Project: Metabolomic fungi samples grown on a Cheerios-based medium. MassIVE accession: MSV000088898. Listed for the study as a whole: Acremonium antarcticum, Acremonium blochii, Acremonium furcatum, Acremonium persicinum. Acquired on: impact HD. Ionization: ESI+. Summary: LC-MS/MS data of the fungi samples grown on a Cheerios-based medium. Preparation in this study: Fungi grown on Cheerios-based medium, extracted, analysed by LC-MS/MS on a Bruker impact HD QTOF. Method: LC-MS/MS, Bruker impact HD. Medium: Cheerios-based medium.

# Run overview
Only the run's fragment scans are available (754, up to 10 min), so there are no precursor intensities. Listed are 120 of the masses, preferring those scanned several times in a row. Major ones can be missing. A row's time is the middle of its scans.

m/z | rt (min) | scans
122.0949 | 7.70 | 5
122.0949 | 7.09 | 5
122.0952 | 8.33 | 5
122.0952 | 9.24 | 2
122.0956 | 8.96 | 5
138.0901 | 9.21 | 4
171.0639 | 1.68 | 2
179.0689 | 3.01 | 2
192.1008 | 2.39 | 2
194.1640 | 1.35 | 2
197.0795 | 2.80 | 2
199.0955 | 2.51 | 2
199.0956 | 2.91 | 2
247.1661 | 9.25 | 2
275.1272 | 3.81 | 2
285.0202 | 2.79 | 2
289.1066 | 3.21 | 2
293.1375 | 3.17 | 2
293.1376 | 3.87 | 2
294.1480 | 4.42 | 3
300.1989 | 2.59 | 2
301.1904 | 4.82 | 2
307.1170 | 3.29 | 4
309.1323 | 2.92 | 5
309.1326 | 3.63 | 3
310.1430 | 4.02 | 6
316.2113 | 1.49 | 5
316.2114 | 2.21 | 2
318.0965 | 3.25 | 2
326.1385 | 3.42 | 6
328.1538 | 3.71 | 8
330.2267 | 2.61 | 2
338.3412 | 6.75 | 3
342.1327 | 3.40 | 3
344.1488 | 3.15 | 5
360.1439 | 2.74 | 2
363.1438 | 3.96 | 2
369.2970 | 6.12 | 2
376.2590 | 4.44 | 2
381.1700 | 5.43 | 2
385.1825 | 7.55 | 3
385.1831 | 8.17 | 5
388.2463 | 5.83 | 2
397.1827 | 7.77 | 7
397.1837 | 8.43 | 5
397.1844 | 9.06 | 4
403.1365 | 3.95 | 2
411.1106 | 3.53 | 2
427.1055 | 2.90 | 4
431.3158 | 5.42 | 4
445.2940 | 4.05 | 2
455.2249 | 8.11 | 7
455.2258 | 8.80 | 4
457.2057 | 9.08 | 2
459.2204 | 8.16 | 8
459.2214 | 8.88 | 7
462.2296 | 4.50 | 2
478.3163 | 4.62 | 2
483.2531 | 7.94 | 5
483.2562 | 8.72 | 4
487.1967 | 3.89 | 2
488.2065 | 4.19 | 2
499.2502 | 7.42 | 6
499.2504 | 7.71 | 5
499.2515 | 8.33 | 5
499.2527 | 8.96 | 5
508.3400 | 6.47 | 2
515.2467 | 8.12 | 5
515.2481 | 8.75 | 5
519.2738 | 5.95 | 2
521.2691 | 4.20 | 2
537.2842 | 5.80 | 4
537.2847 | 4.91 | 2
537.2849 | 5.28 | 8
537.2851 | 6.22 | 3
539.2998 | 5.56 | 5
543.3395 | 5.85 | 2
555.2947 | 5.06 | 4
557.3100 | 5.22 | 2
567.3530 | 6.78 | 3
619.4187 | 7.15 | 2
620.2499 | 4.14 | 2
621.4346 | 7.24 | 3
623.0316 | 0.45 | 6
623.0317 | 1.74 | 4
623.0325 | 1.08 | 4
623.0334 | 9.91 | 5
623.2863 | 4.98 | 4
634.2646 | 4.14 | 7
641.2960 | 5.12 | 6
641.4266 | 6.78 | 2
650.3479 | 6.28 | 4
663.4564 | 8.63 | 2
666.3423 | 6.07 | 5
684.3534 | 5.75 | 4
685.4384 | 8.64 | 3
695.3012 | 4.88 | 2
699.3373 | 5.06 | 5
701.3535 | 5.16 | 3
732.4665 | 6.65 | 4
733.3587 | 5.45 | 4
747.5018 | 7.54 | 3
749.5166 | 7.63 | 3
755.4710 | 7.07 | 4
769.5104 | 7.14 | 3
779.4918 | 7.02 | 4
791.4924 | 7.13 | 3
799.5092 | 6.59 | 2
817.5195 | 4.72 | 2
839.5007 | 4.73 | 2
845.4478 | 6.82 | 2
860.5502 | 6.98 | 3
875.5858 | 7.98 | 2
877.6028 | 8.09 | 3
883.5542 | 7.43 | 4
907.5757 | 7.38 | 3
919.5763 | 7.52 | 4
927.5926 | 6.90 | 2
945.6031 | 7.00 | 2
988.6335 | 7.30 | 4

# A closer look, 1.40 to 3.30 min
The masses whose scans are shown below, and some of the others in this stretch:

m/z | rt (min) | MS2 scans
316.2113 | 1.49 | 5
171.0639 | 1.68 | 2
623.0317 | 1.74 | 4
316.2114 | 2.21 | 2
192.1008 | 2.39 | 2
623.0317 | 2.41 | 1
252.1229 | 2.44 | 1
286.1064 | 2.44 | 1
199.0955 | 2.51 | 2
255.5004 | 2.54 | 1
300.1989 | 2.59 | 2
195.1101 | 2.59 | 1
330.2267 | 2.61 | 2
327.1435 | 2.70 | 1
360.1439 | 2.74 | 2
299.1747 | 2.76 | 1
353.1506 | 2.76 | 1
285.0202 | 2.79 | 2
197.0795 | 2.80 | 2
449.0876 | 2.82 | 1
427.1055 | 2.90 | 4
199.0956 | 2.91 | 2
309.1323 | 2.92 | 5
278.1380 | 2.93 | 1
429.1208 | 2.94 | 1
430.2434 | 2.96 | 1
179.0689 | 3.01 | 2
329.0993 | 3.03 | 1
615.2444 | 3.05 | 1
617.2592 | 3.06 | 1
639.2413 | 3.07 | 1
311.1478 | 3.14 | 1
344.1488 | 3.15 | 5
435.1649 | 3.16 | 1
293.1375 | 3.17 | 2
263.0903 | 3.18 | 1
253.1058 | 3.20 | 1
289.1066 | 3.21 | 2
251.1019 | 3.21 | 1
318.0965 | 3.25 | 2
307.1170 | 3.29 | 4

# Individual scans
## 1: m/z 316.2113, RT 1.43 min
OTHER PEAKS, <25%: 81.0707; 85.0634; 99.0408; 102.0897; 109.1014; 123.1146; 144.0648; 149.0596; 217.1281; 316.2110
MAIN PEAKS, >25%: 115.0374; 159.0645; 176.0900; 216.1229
Ion formula C16H30NO5+; adduct and structure open.

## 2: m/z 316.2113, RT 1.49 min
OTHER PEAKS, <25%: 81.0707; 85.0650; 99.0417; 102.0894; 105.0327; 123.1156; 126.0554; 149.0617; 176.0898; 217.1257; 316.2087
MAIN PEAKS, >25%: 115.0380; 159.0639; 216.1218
[M+H]+ of C16H29NO5; best candidate, uncertain: COC(=O)CCC(=O)OCCN1C(C)(C)CC(O)CC1(C)C.
Annotated peaks:
  85.0650 = C5H9O+
  105.0327 = C7H5O+
  115.0380 = C5H7O3+
  123.1156 = C9H15+ loss of C7H15NO5
  159.0639 = C7H11O4+ loss of C9H19NO
  176.0898 = C7H14NO4+ loss of C9H16O
  216.1218 = C10H18NO4+ loss of C6H12O
  316.2087 = C16H30NO5+ precursor
Possible structures for C16H29NO5 [M+H]+ (probability):
  0.54 COC(=O)CCC(=O)OCCN1C(C)(C)CC(O)CC1(C)C
  0.06 C=C(CC(=O)OC)OOCCN1C(C)(C)CC(O)CC1(C)C
  0.03 COC(=O)CCC(=O)OCCN1C(C)(C)CCC(O)C1(C)C
  0.37 not listed

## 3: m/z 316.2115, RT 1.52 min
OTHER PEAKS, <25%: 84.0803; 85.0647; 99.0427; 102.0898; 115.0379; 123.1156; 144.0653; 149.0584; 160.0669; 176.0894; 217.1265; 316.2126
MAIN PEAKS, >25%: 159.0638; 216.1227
Ion formula C16H30NO5+; adduct and structure open.

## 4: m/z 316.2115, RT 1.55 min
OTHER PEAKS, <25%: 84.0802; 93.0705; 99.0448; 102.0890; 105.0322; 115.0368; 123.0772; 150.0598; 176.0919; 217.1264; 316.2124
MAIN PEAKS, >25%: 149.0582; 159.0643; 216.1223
[M+H]+ of C16H29NO5; best candidate, uncertain: COC(=O)CCC(=O)OCCN1C(C)(C)CC(O)CC1(C)C. A better scan would help confirm this.
Annotated peaks:
  84.0802 = C5H10N+
  105.0322 = C7H5O+
  149.0582 = C9H9O2+
  159.0643 = C7H11O4+ loss of C9H19NO
  216.1223 = C10H18NO4+ loss of C6H12O
  316.2124 = C16H30NO5+ precursor
Possible structures for C16H29NO5 [M+H]+ (probability):
  0.67 COC(=O)CCC(=O)OCCN1C(C)(C)CC(O)CC1(C)C
  0.03 C=C(CC(=O)OC)OOCCN1C(C)(C)CC(O)CC1(C)C
  0.30 not listed

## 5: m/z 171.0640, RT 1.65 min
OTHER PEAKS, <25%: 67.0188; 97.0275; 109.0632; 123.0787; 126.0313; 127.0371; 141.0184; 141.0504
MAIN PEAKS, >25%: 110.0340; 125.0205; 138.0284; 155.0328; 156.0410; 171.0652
Tentative composition C8H11O4+. This ion alone may not settle the call.

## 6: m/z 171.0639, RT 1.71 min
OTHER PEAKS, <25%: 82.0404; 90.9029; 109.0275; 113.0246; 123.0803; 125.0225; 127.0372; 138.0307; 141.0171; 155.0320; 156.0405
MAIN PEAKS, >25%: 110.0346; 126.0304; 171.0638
Tentative composition C8H11O4+.
Annotated peaks:
  109.0275 = C6H5O2+ loss of C2H6O2
  110.0346 = C6H6O2+•
  125.0225 = C6H5O3+ loss of C2H6O
  126.0304 = C6H6O3+•
  127.0372 = C6H7O3+ loss of C2H4O
  138.0307 = C7H6O3+•
  141.0171 = C6H5O4+ loss of C2H6
  155.0320 = C7H7O4+ loss of CH4
  156.0405 = C7H8O4+•
  171.0638 = C8H11O4+ precursor

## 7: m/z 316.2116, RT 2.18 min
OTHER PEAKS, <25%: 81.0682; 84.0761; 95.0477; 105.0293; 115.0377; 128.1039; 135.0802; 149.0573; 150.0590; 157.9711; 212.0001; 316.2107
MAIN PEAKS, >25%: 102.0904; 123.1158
C16H30NO5+; most likely C16H29NO5 as [M+H]+. No structure assigned.
Annotated peaks:
  95.0477 = C6H7O+
  102.0904 = C5H12NO+
  115.0377 = C5H7O3+
  123.1158 = C9H15+ loss of C7H15NO5
  135.0802 = C9H11O+
  316.2107 = C16H30NO5+ precursor
Possible structures for C16H29NO5 [M+H]+ (probability):
  0.21 COC(=O)CCC(=O)OCCN1C(C)(C)CC(O)CC1(C)C
  0.06 COC(=O)CCC(=O)OC1CC(C)(C)N(CCO)C(C)(C)C1 (in silico)
  0.73 not listed

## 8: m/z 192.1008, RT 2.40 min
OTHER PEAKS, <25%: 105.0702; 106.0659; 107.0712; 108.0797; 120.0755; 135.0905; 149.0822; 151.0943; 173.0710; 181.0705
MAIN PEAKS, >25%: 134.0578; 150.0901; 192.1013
Ion formula C11H14NO2+; adduct and structure open. A better scan would help confirm this.
Annotated peaks:
  107.0712 = C7H9N+•
  108.0797 = C7H10N+ loss of C4H4O2
  149.0822 = C9H11NO+•
  150.0901 = C9H12NO+ loss of C2H2O
  192.1013 = C11H14NO2+ precursor

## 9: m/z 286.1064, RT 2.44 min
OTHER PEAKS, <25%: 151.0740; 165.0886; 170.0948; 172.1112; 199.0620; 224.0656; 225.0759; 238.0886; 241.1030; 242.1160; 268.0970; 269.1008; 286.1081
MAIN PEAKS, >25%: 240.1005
C16H16NO4+; most likely C16H15NO4 as [M+H]+. No structure assigned.
Annotated peaks:
  170.0948 = C12H12N+ loss of C4H4O4
  172.1112 = C12H14N+ loss of C4H2O4
  240.1005 = C15H14NO2+ loss of CH2O2
  242.1160 = C15H16NO2+ loss of CO2
  286.1081 = C16H16NO4+ precursor

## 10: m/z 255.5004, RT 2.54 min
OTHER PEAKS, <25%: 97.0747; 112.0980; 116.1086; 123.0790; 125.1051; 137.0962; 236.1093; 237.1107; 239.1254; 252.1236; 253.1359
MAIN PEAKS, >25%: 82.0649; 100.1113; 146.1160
Not annotated.

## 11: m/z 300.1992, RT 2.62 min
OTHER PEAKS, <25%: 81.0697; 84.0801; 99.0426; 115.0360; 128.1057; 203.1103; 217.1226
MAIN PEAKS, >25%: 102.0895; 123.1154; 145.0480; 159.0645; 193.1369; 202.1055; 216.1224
Reads as magnesium adduct ion (MgC12H31NO4Na+).

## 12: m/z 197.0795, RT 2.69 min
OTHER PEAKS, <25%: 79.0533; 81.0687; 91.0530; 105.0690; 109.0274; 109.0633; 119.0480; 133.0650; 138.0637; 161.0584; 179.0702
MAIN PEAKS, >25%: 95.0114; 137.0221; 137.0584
C10H13O4+; most likely C10H12O4 as [M+H]+. No structure assigned. A better scan would help confirm this.
Annotated peaks:
  79.0533 = C6H7+ loss of C4H6O4
  81.0687 = C6H9+ loss of C4H4O4
  91.0530 = C7H7+ loss of C3H6O4
  95.0114 = C5H3O2+ loss of C5H10O2
  105.0690 = C8H9+ loss of C2H4O4
  109.0274 = C6H5O2+ loss of C4H8O2
  109.0633 = C7H9O+ loss of C3H4O3
  119.0480 = C8H7O+ loss of C2H6O3
  137.0221 = C7H5O3+ loss of C3H8O
  137.0584 = C8H9O2+ loss of C2H4O2
  161.0584 = C10H9O2+ loss of 2 H2O

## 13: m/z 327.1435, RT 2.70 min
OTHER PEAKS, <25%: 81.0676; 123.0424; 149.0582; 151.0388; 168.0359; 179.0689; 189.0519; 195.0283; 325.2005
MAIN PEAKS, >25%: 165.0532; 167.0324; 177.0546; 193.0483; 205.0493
C16H23O7+; most likely C16H22O7 as [M+H]+. No structure assigned.
Annotated peaks:
  149.0582 = C9H9O2+ loss of C7H14O5
  165.0532 = C9H9O3+ loss of C7H14O4
  167.0324 = C8H7O4+ loss of C8H16O3
  179.0689 = C10H11O3+ loss of C6H12O4
  193.0483 = C10H9O4+ loss of C6H14O3
  195.0283 = C9H7O5+ loss of C7H16O2

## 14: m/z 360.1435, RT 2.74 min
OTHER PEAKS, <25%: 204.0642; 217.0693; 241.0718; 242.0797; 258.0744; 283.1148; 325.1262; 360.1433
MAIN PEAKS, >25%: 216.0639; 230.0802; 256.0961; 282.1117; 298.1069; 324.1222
C19H22NO6+; most likely C19H21NO6 as [M+H]+. No structure assigned.
Annotated peaks:
  204.0642 = C11H10NO3+ loss of C8H12O3
  216.0639 = C12H10NO3+ loss of C7H12O3
  230.0802 = C13H12NO3+ loss of C6H10O3
  241.0718 = C14H11NO3+•
  242.0797 = C14H12NO3+ loss of C5H10O3
  256.0961 = C15H14NO3+ loss of C4H8O3
  258.0744 = C14H12NO4+ loss of C5H10O2
  282.1117 = C17H16NO3+ loss of C2H6O3
  324.1222 = C19H18NO4+ loss of 2 H2O
  360.1433 = C19H22NO6+ precursor

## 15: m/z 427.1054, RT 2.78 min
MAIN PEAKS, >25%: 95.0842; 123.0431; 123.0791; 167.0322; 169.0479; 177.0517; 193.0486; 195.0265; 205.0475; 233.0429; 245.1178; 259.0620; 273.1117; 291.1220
C19H23O9S+; most likely C19H22O9S as [M+H]+. No structure assigned.
Annotated peaks:
  95.0842 = C7H11+
  123.0791 = C8H11O+
  167.0322 = C8H7O4+
  169.0479 = C8H9O4+
  193.0486 = C10H9O4+
  195.0265 = C9H7O5+
  205.0475 = C11H9O4+
  233.0429 = C12H9O5+ loss of C7H14O4S
  259.0620 = C11H15O5S+ loss of C8H8O4
  291.1220 = C16H19O5+ loss of C3H4O4S
Possible structures for C19H22O9S [M+H]+ (probability):
  0.07 CC1CCCC(S(=O)CC(=O)C(=O)O)CC(=O)c2c(O)cc(O)cc2CC(=O)O1 (in silico)
  0.05 Cyclosulfoxicurvularin, CC1CCCC2C(C(=O)c3c(O)cc(O)cc3CC(=O)O1)C(O)(C(=O)O)C[S+]2[O-]
  0.88 not listed

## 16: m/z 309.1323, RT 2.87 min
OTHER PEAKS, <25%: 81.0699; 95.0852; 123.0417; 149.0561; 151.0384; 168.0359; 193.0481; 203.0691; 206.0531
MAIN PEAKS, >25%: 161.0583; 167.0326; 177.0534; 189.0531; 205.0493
Likely 11-Hydroxycurvularin, CC1CCCC(O)CC(=O)c2c(O)cc(O)cc2CC(=O)O1 or a close isomer (C16H20O6, [M+H]+).
Annotated peaks:
  81.0699 = C6H9+
  95.0852 = C7H11+
  151.0384 = C8H7O3+ loss of C8H14O3
  161.0583 = C10H9O2+ loss of C6H12O4
  167.0326 = C8H7O4+ loss of C8H14O2
  177.0534 = C10H9O3+ loss of C6H12O3
  189.0531 = C11H9O3+ loss of C5H12O3
  193.0481 = C10H9O4+ loss of C6H12O2
  203.0691 = C12H11O3+ loss of C4H10O3
Possible structures for C16H20O6 [M+H]+ (probability):
  0.15 11-Hydroxycurvularin, CC1CCCC(O)CC(=O)c2c(O)cc(O)cc2CC(=O)O1
  0.85 not listed

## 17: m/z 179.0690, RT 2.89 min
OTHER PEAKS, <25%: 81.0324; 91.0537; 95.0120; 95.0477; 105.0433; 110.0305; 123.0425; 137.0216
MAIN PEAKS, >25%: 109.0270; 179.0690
Ion formula C10H11O3+; adduct and structure open.
Annotated peaks:
  91.0537 = C7H7+ loss of C3H4O3
  95.0120 = C5H3O2+ loss of C5H8O
  95.0477 = C6H7O+ loss of C4H4O2
  109.0270 = C6H5O2+ loss of C4H6O
  137.0216 = C7H5O3+ loss of C3H6
  179.0690 = C10H11O3+ precursor
Possible structures (probability):
  0.21 Maltyl isobutyrate, Cc1occc(=O)c1OC(=O)C(C)C as [M+H-H2O]+
  0.05 CCCOc1ccc(C=O)c2c1O2 as [M+H]+
  0.74 not listed

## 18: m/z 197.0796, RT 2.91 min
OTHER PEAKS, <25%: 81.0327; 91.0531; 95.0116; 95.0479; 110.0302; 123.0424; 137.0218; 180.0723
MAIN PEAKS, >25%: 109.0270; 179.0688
C10H13O4+; most likely C10H12O4 as [M+H]+. No structure assigned.
Annotated peaks:
  95.0116 = C5H3O2+ loss of C5H10O2
  95.0479 = C6H7O+ loss of C4H6O3
  109.0270 = C6H5O2+ loss of C4H8O2
  137.0218 = C7H5O3+ loss of C3H8O
  179.0688 = C10H11O3+ loss of H2O
Possible structures for C10H12O4 [M+H]+ (probability):
  0.11 Furanone A, CCCC1=C(C=CC(=O)O)C(=O)CO1
  0.89 not listed

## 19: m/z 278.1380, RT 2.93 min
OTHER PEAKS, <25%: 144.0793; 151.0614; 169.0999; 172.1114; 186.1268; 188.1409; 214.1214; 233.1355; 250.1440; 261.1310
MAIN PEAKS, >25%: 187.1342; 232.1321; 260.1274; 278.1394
C15H20NO4+; most likely C15H19NO4 as [M+H]+. No structure assigned.
Annotated peaks:
  144.0793 = C10H10N+ loss of C5H10O4
  151.0614 = C8H9NO2+•
  169.0999 = C13H13+ loss of C2H7NO4
  172.1114 = C12H14N+ loss of C3H6O4
  186.1268 = C13H16N+ loss of C2H4O4
  187.1342 = C13H17N+•
  188.1409 = C13H18N+ loss of C2H2O4
  214.1214 = C14H16NO+ loss of CH2O2 + H2O
  232.1321 = C14H18NO2+ loss of CH2O2
  260.1274 = C15H18NO3+ loss of H2O
  278.1394 = C15H20NO4+ precursor

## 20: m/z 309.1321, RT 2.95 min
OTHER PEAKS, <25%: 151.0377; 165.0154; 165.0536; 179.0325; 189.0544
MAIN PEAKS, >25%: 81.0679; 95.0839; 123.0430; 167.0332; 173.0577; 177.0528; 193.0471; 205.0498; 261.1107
Likely 11-Hydroxycurvularin, CC1CCCC(O)CC(=O)c2c(O)cc(O)cc2CC(=O)O1 or a close isomer (C16H20O6, [M+H]+).
Annotated peaks:
  95.0839 = C7H11+
  151.0377 = C8H7O3+ loss of C8H14O3
  165.0536 = C9H9O3+ loss of C7H12O3
  167.0332 = C8H7O4+ loss of C8H14O2
  173.0577 = C11H9O2+ loss of C5H12O4
  177.0528 = C10H9O3+ loss of C6H12O3
  179.0325 = C9H7O4+ loss of C7H14O2
  193.0471 = C10H9O4+ loss of C6H12O2
  261.1107 = C15H17O4+ loss of CH4O2
Possible structures for C16H20O6 [M+H]+ (probability):
  0.15 11-Hydroxycurvularin, CC1CCCC(O)CC(=O)c2c(O)cc(O)cc2CC(=O)O1
  0.85 not listed

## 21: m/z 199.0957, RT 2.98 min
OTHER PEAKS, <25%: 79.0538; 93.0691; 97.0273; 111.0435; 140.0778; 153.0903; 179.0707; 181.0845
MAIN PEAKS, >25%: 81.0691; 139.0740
C10H15O4+; most likely C10H14O4 as [M+H]+. No structure assigned.
Annotated peaks:
  79.0538 = C6H7+ loss of C4H8O4
  81.0691 = C6H9+ loss of C4H6O4
  97.0273 = C5H5O2+ loss of C5H10O2
  139.0740 = C8H11O2+ loss of C2H4O2
  153.0903 = C9H13O2+ loss of CH2O2
  181.0845 = C10H13O3+ loss of H2O
Possible structures for C10H14O4 [M+H]+ (probability):
  0.16 2-(5-butyl-3-oxofuran-2-yl)acetic acid, CCCCC1=CC(=O)C(CC(=O)O)O1
  0.84 not listed

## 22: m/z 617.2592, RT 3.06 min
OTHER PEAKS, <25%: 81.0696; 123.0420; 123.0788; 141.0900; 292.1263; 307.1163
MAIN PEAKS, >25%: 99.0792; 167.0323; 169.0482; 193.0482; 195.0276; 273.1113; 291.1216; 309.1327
Ion formula C32H41O12+; adduct and structure open.
Annotated peaks:
  81.0696 = C6H9+
  99.0792 = C6H11O+
  123.0788 = C8H11O+
  141.0900 = C8H13O2+
  167.0323 = C8H7O4+
  169.0482 = C8H9O4+
  193.0482 = C10H9O4+
  195.0276 = C9H7O5+
  273.1113 = C16H17O4+
  291.1216 = C16H19O5+
  307.1163 = C16H19O6+

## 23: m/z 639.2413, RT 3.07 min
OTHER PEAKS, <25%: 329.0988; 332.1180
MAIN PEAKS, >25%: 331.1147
Ion formula C32H40NaO12+; adduct and structure open. This ion alone may not settle the call.
Annotated peaks:
  331.1147 = C18H19O6+

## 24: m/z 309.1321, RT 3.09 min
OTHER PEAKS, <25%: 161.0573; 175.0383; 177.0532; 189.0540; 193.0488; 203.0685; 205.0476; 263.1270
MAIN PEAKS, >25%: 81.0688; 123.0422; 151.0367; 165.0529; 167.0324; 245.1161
Ion formula C16H21O6+; adduct and structure open.
Annotated peaks:
  81.0688 = C6H9+
  165.0529 = C9H9O3+ loss of C7H12O3
  167.0324 = C8H7O4+ loss of C8H14O2
  175.0383 = C10H7O3+ loss of C6H14O3
  177.0532 = C10H9O3+ loss of C6H12O3
  189.0540 = C11H9O3+ loss of C5H12O3
  193.0488 = C10H9O4+ loss of C6H12O2
  203.0685 = C12H11O3+ loss of C4H10O3
  205.0476 = C11H9O4+ loss of C5H12O2
  245.1161 = C15H17O3+ loss of CH2O2 + H2O
  263.1270 = C15H19O4+ loss of CH2O2

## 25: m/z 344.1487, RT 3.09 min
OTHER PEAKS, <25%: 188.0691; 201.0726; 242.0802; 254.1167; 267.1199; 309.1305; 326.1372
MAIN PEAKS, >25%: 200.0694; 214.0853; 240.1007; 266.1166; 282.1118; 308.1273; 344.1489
C19H22NO5+; most likely C19H21NO5 as [M+H]+. No structure assigned.
Annotated peaks:
  188.0691 = C11H10NO2+ loss of C8H12O3
  200.0694 = C12H10NO2+ loss of C7H12O3
  214.0853 = C13H12NO2+ loss of C6H10O3
  240.1007 = C15H14NO2+ loss of C4H8O3
  242.0802 = C14H12NO3+ loss of C5H10O2
  254.1167 = C16H16NO2+ loss of C3H6O3
  266.1166 = C17H16NO2+ loss of C2H6O3
  282.1118 = C17H16NO3+ loss of C2H6O2
  308.1273 = C19H18NO3+ loss of 2 H2O
  326.1372 = C19H20NO4+ loss of H2O
  344.1489 = C19H22NO5+ precursor
Possible structures for C19H21NO5 [M+H]+ (probability):
  0.21 Citridone B, CC(O)C1(C)OC(O)C2(C)c3c(ncc(-c4ccccc4)c3O)OC12
  0.79 not listed

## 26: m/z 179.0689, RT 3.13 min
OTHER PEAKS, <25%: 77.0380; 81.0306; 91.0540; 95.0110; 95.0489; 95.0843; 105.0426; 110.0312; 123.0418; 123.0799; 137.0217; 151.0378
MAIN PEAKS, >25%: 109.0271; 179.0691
Ion formula C10H11O3+; adduct and structure open.
Annotated peaks:
  77.0380 = C6H5+ loss of C4H6O3
  91.0540 = C7H7+ loss of C3H4O3
  95.0110 = C5H3O2+ loss of C5H8O
  95.0489 = C6H7O+ loss of C4H4O2
  95.0843 = C7H11+ loss of C3O3
  109.0271 = C6H5O2+ loss of C4H6O
  137.0217 = C7H5O3+ loss of C3H6
  151.0378 = C8H7O3+ loss of C2H4
  179.0691 = C10H11O3+ precursor
Possible structures (probability):
  0.21 Maltyl isobutyrate, Cc1occc(=O)c1OC(=O)C(C)C as [M+H-H2O]+
  0.05 CCCOc1ccc(C=O)c2c1O2 as [M+H]+
  0.74 not listed

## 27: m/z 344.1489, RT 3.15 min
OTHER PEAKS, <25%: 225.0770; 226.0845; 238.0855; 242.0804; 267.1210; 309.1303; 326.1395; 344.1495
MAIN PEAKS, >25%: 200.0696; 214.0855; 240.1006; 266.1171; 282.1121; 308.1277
C19H22NO5+; most likely C19H21NO5 as [M+H]+. No structure assigned.

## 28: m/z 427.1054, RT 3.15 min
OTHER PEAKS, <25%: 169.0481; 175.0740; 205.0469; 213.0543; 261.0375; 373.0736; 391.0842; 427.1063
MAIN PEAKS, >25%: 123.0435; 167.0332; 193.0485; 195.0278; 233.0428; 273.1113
C19H23O9S+; most likely C19H22O9S as [M+H]+. No structure assigned.
Annotated peaks:
  167.0332 = C8H7O4+
  169.0481 = C8H9O4+
  175.0740 = C11H11O2+
  193.0485 = C10H9O4+
  195.0278 = C9H7O5+
  205.0469 = C11H9O4+
  233.0428 = C12H9O5+ loss of C7H14O4S
  261.0375 = C13H9O6+ loss of C6H14O3S
  273.1113 = C16H17O4+ loss of C3H6O5S
  427.1063 = C19H23O9S+ precursor
Possible structures for C19H22O9S [M+H]+ (probability):
  0.19 Cyclosulfoxicurvularin, CC1CCCC2C(C(=O)c3c(O)cc(O)cc3CC(=O)O1)C(O)(C(=O)O)C[S+]2[O-]
  0.81 not listed

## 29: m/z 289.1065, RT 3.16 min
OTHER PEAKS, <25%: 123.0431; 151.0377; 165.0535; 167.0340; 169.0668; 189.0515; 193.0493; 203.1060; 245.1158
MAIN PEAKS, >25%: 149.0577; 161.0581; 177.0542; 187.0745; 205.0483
Ion formula C16H17O5+; adduct and structure open.
Annotated peaks:
  149.0577 = C9H9O2+ loss of C7H8O3
  151.0377 = C8H7O3+ loss of C8H10O2
  161.0581 = C10H9O2+ loss of C6H8O3
  165.0535 = C9H9O3+ loss of C7H8O2
  177.0542 = C10H9O3+ loss of C6H8O2
  187.0745 = C12H11O2+ loss of C4H6O3
  203.1060 = C13H15O2+ loss of C3H2O3
  205.0483 = C11H9O4+ loss of C5H8O
  245.1158 = C15H17O3+ loss of CO2
Possible structures for C16H18O6 [M+H-H2O]+ (probability):
  0.21 12-oxocurvularin, CC1CCC(=O)CCC(=O)c2c(O)cc(O)cc2CC(=O)O1
  0.79 not listed

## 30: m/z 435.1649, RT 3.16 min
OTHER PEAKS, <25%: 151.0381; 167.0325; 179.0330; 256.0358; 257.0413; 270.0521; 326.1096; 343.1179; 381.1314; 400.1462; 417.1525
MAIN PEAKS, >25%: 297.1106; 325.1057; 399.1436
Tentative composition C22H27O9+.
Annotated peaks:
  151.0381 = C8H7O3+
  167.0325 = C8H7O4+
  179.0330 = C9H7O4+
  256.0358 = C14H8O5+•
  257.0413 = C14H9O5+ loss of C8H18O4
  297.1106 = C18H17O4+ loss of C4H10O5
  325.1057 = C19H17O5+
  381.1314 = C22H21O6+ loss of 3 H2O
  417.1525 = C22H25O8+ loss of H2O

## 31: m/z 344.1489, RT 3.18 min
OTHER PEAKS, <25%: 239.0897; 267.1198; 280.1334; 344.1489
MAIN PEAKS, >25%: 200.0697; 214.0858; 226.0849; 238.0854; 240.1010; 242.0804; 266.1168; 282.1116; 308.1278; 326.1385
C19H22NO5+; most likely C19H21NO5 as [M+H]+. No structure assigned.
Annotated peaks:
  200.0697 = C12H10NO2+ loss of C7H12O3
  226.0849 = C14H12NO2+ loss of C5H10O3
  238.0854 = C15H12NO2+ loss of C4H10O3
  240.1010 = C15H14NO2+ loss of C4H8O3
  242.0804 = C14H12NO3+ loss of C5H10O2
  266.1168 = C17H16NO2+ loss of C2H6O3
  282.1116 = C17H16NO3+ loss of C2H6O2
  344.1489 = C19H22NO5+ precursor
Possible structures for C19H21NO5 [M+H]+ (probability):
  0.21 Citridone B, CC(O)C1(C)OC(O)C2(C)c3c(ncc(-c4ccccc4)c3O)OC12
  0.79 not listed

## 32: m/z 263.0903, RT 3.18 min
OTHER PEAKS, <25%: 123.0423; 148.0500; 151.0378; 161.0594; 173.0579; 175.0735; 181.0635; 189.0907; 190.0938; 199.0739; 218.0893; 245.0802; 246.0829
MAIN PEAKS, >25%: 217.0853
C14H15O5+; most likely C14H14O5 as [M+H]+. No structure assigned.
Annotated peaks:
  151.0378 = C8H7O3+ loss of C6H8O2
  161.0594 = C10H9O2+ loss of C4H6O3
  173.0579 = C11H9O2+ loss of C3H6O3
  199.0739 = C13H11O2+ loss of CH2O2 + H2O
  217.0853 = C13H13O3+ loss of CH2O2
  245.0802 = C14H13O4+ loss of H2O

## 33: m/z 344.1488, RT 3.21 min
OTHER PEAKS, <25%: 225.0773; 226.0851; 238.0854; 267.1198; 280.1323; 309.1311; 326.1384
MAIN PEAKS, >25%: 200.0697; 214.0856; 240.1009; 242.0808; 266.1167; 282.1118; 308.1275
C19H22NO5+; most likely C19H21NO5 as [M+H]+. No structure assigned.
Annotated peaks:
  200.0697 = C12H10NO2+ loss of C7H12O3
  214.0856 = C13H12NO2+ loss of C6H10O3
  225.0773 = C14H11NO2+•
  226.0851 = C14H12NO2+ loss of C5H10O3
  238.0854 = C15H12NO2+ loss of C4H10O3
  240.1009 = C15H14NO2+ loss of C4H8O3
  266.1167 = C17H16NO2+ loss of C2H6O3
  280.1323 = C18H18NO2+ loss of CH2O2 + H2O
  282.1118 = C17H16NO3+ loss of C2H6O2
Possible structures for C19H21NO5 [M+H]+ (probability):
  0.21 Citridone B, CC(O)C1(C)OC(O)C2(C)c3c(ncc(-c4ccccc4)c3O)OC12
  0.79 not listed

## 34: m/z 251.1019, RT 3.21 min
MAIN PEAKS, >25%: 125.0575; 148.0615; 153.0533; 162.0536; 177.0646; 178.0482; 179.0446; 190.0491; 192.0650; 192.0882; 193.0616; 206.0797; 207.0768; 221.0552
Tentative composition C12H15N2O4+.
Annotated peaks:
  148.0615 = C8H8N2O+•
  153.0533 = C8H9O3+ loss of C4H6N2O
  162.0536 = C9H8NO2+ loss of C3H7NO2
  177.0646 = C9H9N2O2+ loss of C3H6O2
  178.0482 = C9H8NO3+ loss of C3H7NO
  179.0446 = C8H7N2O3+ loss of C4H8O
  190.0491 = C10H8NO3+ loss of C2H7NO
  192.0650 = C10H10NO3+ loss of C2H5NO
  192.0882 = C10H12N2O2+•
  206.0797 = C11H12NO3+ loss of CH3NO

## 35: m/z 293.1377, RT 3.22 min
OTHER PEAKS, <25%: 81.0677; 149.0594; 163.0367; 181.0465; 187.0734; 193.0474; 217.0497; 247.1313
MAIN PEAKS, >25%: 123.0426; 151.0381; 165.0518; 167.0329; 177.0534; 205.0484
Level 3: C16H20O5 | [M+H]+ | curvularin or isomer | CC1CCCCCC(=O)c2c(O)cc(O)cc2CC(=O)O1.
Annotated peaks:
  149.0594 = C9H9O2+ loss of C7H12O3
  151.0381 = C8H7O3+ loss of C8H14O2
  163.0367 = C9H7O3+ loss of C7H14O2
  167.0329 = C8H7O4+ loss of C8H14O
  177.0534 = C10H9O3+ loss of C6H12O2
  187.0734 = C12H11O2+ loss of C4H10O3
  193.0474 = C10H9O4+ loss of C6H12O
  205.0484 = C11H9O4+ loss of C5H12O
  247.1313 = C15H19O3+ loss of CH2O2

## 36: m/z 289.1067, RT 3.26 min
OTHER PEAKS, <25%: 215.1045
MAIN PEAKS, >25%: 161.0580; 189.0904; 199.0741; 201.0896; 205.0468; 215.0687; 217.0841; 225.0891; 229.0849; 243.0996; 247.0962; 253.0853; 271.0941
Ion formula C16H17O5+; adduct and structure open.
Annotated peaks:
  161.0580 = C10H9O2+ loss of C6H8O3
  189.0904 = C12H13O2+ loss of C4H4O3
  199.0741 = C13H11O2+ loss of C3H6O3
  201.0896 = C13H13O2+ loss of C3H4O3
  215.0687 = C13H11O3+ loss of C3H6O2
  215.1045 = C14H15O2+ loss of C2H2O3
  217.0841 = C13H13O3+ loss of C3H4O2
  225.0891 = C15H13O2+ loss of CH2O2 + H2O
  229.0849 = C14H13O3+ loss of C2H4O2
  243.0996 = C15H15O3+ loss of CH2O2
  253.0853 = C16H13O3+ loss of 2 H2O
  271.0941 = C16H15O4+ loss of H2O

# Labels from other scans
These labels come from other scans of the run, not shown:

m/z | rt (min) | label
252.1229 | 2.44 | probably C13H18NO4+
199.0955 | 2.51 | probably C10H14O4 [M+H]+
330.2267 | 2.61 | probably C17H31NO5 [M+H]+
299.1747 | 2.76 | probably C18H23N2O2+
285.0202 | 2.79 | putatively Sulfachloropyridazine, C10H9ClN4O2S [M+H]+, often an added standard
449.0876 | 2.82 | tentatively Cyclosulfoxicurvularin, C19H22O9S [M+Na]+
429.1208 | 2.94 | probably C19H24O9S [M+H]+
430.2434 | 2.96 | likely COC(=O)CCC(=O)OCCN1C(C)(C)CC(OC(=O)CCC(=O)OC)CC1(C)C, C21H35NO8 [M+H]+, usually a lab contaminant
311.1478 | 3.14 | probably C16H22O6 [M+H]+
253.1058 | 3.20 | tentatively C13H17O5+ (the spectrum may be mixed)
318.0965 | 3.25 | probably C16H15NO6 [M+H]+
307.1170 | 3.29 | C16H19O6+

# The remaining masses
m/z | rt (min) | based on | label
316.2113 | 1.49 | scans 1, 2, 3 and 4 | tentatively COC(=O)CCC(=O)OCCN1C(C)(C)CC(O)CC1(C)C, C16H29NO5 [M+H]+, usually a lab contaminant
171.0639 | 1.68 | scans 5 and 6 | tentatively C8H11O4+
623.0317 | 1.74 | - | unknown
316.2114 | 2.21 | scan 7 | probably C16H29NO5 [M+H]+
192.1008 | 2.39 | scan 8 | probably C11H14NO2+
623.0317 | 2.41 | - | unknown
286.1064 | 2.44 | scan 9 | probably C16H15NO4 [M+H]+
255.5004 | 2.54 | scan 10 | unknown
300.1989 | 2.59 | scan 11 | probably a magnesium adduct ion
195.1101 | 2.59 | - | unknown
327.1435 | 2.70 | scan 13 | probably C16H22O7 [M+H]+
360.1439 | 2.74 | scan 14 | probably C19H21NO6 [M+H]+
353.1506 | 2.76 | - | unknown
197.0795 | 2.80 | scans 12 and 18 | probably C10H12O4 [M+H]+
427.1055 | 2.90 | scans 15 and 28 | probably C19H22O9S [M+H]+
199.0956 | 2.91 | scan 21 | probably C10H14O4 [M+H]+
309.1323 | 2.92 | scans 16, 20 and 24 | likely 11-Hydroxycurvularin or an isomer, C16H20O6 [M+H]+
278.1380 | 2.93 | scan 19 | probably C15H19NO4 [M+H]+
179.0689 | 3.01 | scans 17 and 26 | C10H11O3+
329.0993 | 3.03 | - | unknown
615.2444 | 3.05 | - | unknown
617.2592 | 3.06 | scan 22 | C32H41O12+
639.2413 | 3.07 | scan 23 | probably C32H40NaO12+
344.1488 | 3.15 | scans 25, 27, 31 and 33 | probably C19H21NO5 [M+H]+
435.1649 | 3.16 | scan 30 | tentatively C22H27O9+
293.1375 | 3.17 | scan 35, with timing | tentatively curvularin or an isomer, C16H20O5 [M+H]+, though it may just be [M+H-H2O]+ of the molecule that gives 311.1478 (C16H22O6)
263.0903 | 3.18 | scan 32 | probably C14H14O5 [M+H]+
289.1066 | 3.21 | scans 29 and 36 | C16H17O5+
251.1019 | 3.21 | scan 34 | tentatively C12H15N2O4+